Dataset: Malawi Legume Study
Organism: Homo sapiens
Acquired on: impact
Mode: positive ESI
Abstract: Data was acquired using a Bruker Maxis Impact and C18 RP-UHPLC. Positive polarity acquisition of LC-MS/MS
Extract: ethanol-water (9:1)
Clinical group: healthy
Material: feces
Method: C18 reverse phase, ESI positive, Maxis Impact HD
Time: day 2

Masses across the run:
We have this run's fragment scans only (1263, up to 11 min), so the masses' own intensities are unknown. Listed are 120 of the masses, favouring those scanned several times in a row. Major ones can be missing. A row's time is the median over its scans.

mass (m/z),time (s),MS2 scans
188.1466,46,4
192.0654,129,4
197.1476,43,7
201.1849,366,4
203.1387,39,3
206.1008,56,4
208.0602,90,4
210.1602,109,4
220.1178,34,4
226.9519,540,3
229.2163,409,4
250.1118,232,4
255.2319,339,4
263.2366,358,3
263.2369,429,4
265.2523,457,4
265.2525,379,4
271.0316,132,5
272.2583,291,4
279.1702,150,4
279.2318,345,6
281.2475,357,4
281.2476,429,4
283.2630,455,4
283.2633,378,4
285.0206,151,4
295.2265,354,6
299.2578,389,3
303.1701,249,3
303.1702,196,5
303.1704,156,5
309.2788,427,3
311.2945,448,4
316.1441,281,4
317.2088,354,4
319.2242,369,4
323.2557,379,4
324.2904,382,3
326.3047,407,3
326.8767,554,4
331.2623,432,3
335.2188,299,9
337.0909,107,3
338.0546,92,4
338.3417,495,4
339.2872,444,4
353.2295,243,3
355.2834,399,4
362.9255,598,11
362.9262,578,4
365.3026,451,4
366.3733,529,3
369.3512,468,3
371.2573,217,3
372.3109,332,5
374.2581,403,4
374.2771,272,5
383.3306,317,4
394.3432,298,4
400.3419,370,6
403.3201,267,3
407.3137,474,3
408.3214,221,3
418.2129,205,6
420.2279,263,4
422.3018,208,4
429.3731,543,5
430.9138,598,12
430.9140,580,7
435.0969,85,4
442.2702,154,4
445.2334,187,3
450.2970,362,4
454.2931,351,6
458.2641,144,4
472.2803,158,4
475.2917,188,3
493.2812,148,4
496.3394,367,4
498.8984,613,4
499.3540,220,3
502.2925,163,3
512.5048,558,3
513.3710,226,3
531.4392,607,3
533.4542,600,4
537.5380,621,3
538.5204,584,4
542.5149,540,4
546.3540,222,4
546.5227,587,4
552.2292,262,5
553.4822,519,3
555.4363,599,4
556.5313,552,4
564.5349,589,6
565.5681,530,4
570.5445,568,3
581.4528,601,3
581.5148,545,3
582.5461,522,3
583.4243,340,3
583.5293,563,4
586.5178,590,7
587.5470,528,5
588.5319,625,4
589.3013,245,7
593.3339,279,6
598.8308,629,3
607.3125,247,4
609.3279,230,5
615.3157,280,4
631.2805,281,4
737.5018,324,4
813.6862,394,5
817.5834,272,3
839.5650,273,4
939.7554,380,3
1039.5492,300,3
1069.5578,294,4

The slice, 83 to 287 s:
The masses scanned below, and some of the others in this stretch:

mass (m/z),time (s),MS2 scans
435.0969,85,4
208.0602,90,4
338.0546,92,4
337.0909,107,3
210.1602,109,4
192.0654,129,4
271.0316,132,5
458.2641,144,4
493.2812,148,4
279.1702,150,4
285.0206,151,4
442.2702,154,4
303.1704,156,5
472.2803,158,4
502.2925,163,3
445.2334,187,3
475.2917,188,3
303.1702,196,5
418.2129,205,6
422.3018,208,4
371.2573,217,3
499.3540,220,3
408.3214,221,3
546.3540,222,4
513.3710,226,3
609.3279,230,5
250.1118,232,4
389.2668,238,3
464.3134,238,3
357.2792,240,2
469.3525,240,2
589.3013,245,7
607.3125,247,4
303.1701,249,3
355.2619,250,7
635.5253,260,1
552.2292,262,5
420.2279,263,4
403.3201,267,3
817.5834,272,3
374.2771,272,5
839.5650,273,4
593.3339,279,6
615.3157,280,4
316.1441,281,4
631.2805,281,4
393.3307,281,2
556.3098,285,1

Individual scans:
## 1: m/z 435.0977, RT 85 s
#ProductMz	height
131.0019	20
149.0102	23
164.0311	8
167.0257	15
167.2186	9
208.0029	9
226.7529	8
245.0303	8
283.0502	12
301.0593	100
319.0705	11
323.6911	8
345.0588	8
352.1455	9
Formula candidates: C21H20N2NaO5S+ 0.16.

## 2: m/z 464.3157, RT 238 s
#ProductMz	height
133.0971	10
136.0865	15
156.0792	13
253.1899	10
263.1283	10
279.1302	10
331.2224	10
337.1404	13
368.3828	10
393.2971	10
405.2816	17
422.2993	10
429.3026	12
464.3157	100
Best ion formula, uncertain: C21H47NNaO8+. This ion alone may not settle the call.

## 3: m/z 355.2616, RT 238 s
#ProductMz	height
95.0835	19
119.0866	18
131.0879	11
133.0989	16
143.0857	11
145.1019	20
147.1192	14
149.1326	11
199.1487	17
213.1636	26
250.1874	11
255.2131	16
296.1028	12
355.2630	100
Best ion formula, uncertain: C24H35O2+.

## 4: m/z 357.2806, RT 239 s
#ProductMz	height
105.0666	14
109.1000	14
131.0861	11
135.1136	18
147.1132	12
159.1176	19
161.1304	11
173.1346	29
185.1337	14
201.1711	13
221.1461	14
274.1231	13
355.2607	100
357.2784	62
Best ion formula, uncertain: C24H37O2+.

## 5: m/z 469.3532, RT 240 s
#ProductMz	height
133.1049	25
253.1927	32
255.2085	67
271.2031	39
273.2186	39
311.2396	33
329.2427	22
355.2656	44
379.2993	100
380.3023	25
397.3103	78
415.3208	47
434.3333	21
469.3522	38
Best ion formula, uncertain: C27H49O6+.

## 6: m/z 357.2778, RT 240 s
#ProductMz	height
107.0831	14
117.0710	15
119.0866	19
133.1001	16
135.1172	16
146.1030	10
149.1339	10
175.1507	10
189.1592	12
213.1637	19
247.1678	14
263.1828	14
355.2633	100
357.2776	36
Composition C24H37O2+; not identified further. A better scan would help confirm this.

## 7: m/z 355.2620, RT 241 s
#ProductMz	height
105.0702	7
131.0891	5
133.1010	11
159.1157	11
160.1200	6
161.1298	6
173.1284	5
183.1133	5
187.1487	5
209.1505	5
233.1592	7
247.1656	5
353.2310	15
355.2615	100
Best ion formula, uncertain: C24H35O2+.

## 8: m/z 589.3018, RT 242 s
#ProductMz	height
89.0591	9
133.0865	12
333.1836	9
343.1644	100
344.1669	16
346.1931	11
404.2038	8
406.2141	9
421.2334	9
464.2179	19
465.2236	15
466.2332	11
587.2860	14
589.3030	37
Likely formula C33H40N4O6 ([M+H]+, ion C33H41N4O6+). Estimated probability 0.78.
Peak assignments:
333.1836 = C23H25O2+
343.1644 = C19H23N2O4+
346.1931 = C22H24N3O+
404.2038 = C22H30NO6+
421.2334 = C22H33N2O6+
464.2179 = C26H30N3O5+
465.2236 = C28H33O6+
466.2332 = C26H32N3O5+
589.3030 = C33H41N4O6+ precursor
Chance of each structure for C33H40N4O6 [M+H]+:
C=CC1=C(C)C(CC2=NC(=Cc3[nH]c(CC4NC(=O)C(C)=C4CC)c(C)c3CCC(=O)O)C(CCC(=O)O)=C2C)NC1=O: 0.43
C=CC1=C(C)C(=O)NC1CC1=NC(=Cc2[nH]c(CC3NC(=O)C(CC)=C3C)c(C)c2CCC(=O)O)C(CCC(=O)O)=C1C: 0.05
other: 0.52

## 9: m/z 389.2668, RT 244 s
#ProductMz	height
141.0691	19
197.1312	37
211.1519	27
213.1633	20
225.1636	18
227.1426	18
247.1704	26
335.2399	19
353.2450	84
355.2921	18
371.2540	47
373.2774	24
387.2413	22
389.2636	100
Formula candidates: C19H37N2O6+ 0.18. Mass differences fit H2O to 371.2540, 2 H2O to 353.2450.

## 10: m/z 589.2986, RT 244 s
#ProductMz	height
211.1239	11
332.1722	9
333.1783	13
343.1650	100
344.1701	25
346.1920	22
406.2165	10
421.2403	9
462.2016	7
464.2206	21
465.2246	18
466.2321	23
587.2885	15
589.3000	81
[M+H]+ of C33H40N4O6; best candidate, uncertain: C=CC1=C(C)C(CC2=NC(=Cc3[nH]c(CC4NC(=O)C(C)=C4CC)c(C)c3CCC(=O)O)C(CCC(=O)O)=C2C)NC1=O. A better scan would help confirm this. Estimated probability 0.58.
Peak assignments:
211.1239 = C14H15N2+
343.1650 = C19H23N2O4+
346.1920 = C22H24N3O+
406.2165 = C29H28NO+
462.2016 = C26H28N3O5+
465.2246 = C28H33O6+
466.2321 = C26H32N3O5+
589.3000 = C33H41N4O6+ precursor
Chance of each structure for C33H40N4O6 [M+H]+:
C=CC1=C(C)C(CC2=NC(=Cc3[nH]c(CC4NC(=O)C(C)=C4CC)c(C)c3CCC(=O)O)C(CCC(=O)O)=C2C)NC1=O: 0.58
other: 0.42

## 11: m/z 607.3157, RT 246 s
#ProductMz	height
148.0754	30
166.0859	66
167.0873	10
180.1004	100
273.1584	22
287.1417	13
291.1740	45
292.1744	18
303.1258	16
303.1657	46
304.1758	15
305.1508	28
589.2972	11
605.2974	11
Best ion formula, uncertain: C33H43N4O7+. A better scan would help confirm this. Estimated probability 0.87.
Peak assignments:
148.0754 = C9H10NO+
166.0859 = C9H12NO2+
273.1584 = C16H21N2O2+
287.1417 = C21H19O+
291.1740 = C21H23O+
303.1657 = C12H23N4O5+
304.1758 = C14H26NO6+
305.1508 = C16H21N2O4+
589.2972 = C33H41N4O6+ loss of H2O

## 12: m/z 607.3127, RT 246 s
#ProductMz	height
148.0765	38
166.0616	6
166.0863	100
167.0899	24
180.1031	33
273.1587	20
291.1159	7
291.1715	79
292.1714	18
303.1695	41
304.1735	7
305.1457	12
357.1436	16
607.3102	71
Best ion formula, uncertain: C33H43N4O7+. Estimated probability 0.88.
Peak assignments:
148.0765 = C9H10NO+
166.0616 = C7H8N3O2+
166.0863 = C9H12NO2+
180.1031 = C10H14NO2+
273.1587 = C16H21N2O2+
291.1159 = C23H15+
291.1715 = C16H23N2O3+
292.1714 = C20H22NO+
303.1695 = C17H23N2O3+
305.1457 = C11H21N4O6+
357.1436 = C19H21N2O5+
607.3102 = C33H43N4O7+ precursor

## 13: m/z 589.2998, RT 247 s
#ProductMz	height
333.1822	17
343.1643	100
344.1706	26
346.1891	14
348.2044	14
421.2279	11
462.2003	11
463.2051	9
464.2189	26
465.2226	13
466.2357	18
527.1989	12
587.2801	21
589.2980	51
[M+H]+ of C33H40N4O6; best candidate, uncertain: C=CC1=C(C)C(CC2=NC(=Cc3[nH]c(CC4NC(=O)C(C)=C4CC)c(C)c3CCC(=O)O)C(CCC(=O)O)=C2C)NC1=O. Estimated probability 0.50. Class: Tetrapyrroles and derivatives.
Peak assignments:
343.1643 = C19H23N2O4+
421.2279 = C29H29N2O+
462.2003 = C26H28N3O5+
463.2051 = C30H27N2O3+
589.2980 = C33H41N4O6+ precursor
Chance of each structure for C33H40N4O6 [M+H]+:
C=CC1=C(C)C(CC2=NC(=Cc3[nH]c(CC4NC(=O)C(C)=C4CC)c(C)c3CCC(=O)O)C(CCC(=O)O)=C2C)NC1=O: 0.50
other: 0.50

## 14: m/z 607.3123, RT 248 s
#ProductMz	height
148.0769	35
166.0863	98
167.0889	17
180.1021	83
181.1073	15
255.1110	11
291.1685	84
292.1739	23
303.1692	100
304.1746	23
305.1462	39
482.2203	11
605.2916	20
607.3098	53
Likely formula C33H42N4O7 ([M+H]+, ion C33H43N4O7+). Estimated probability 0.90.
Peak assignments:
148.0769 = C9H10NO+
166.0863 = C9H12NO2+
180.1021 = C10H14NO2+
255.1110 = C15H15N2O2+
303.1692 = C17H23N2O3+
305.1462 = C11H21N4O6+
607.3098 = C33H43N4O7+ precursor

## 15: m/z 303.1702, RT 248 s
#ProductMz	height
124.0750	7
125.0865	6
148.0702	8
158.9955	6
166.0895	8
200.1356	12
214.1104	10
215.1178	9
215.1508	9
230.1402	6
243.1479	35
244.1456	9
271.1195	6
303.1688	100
Best ion formula, uncertain: C17H23N2O3+.

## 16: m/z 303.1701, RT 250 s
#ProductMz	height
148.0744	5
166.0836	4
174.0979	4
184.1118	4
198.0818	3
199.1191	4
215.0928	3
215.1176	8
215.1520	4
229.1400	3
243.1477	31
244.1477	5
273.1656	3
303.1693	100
Likely formula C17H22N2O3 ([M+H]+, ion C17H23N2O3+). Estimated probability 0.80.
Peak assignments:
148.0744 = C9H10NO+
184.1118 = C13H14N+
215.1176 = C13H15N2O+ loss of C4H8O2
243.1477 = C15H19N2O+ loss of C2H4O2
303.1693 = C17H23N2O3+ precursor

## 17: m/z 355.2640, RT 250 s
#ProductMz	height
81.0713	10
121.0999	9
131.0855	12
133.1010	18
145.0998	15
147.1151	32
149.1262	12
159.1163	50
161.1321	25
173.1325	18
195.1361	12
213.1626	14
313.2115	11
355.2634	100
Composition C24H35O2+; not identified further.

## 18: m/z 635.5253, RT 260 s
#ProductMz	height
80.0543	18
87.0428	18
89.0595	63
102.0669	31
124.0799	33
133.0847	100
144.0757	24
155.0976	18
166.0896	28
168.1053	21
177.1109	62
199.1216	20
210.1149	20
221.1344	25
Best ion formula, uncertain: C39H71O6+. Estimated probability 0.87.
Peak assignments:
87.0428 = C4H7O2+

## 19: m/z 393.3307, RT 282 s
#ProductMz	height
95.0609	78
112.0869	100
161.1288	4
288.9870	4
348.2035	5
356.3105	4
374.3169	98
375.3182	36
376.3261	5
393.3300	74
Best ion formula, uncertain: C23H42N3O2+. What was isolated is the M+1 isotope of that ion. Estimated probability 0.73.

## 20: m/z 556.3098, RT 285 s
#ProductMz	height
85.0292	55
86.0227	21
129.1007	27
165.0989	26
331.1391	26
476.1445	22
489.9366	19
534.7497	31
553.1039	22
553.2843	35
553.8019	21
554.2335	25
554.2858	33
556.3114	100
Small ions: 86.0227 C3H4NO2+, 85.0292 C4H5O2+.

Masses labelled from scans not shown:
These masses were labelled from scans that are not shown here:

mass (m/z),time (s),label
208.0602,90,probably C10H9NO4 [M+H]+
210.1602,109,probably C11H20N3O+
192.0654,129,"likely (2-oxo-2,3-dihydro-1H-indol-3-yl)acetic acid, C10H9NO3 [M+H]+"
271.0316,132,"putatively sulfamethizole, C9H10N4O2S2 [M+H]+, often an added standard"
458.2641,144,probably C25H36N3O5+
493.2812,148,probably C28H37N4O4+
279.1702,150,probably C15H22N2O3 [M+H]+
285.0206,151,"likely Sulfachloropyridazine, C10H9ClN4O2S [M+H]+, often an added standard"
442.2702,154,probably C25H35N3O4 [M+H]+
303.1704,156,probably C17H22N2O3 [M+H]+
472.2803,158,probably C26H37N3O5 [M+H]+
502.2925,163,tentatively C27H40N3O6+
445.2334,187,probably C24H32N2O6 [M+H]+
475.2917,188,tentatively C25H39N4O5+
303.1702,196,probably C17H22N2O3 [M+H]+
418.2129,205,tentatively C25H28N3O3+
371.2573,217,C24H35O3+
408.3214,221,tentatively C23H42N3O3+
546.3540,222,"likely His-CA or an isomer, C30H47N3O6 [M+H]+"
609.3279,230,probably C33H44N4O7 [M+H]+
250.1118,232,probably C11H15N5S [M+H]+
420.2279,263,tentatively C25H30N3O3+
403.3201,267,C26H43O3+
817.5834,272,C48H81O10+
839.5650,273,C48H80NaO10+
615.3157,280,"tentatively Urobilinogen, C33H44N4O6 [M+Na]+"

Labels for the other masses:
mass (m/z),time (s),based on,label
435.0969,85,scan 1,not assigned
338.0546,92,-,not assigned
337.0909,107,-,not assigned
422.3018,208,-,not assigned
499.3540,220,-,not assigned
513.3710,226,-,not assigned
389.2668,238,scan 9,not assigned
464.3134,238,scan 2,tentatively C21H47NNaO8+
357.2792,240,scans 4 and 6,tentatively C24H37O2+
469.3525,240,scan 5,tentatively C27H49O6+
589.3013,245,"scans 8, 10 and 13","tentatively C=CC1=C(C)C(CC2=NC(=Cc3[nH]c(CC4NC(=O)C(C)=C4CC)c(C)c3CCC(=O)O)C(CCC(=O)O)=C2C)NC1=O, C33H40N4O6 [M+H]+"
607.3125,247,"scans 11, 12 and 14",probably C33H42N4O7 [M+H]+
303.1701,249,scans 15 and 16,probably C17H22N2O3 [M+H]+
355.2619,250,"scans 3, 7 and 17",tentatively C24H35O2+
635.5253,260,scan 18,tentatively C39H71O6+
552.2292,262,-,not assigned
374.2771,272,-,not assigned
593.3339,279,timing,probably [M+H]+ of the molecule that gives 615.3157 (tentatively Urobilinogen)
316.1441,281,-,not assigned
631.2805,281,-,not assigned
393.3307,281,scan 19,perhaps an isotope peak of C23H42N3O2+
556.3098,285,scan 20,not assigned

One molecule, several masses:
- At 280 s, 2 masses probably come from one molecule, tentatively Urobilinogen (C33H44N4O6): 615.3157 [M+Na]+ and 593.3339 [M+H]+.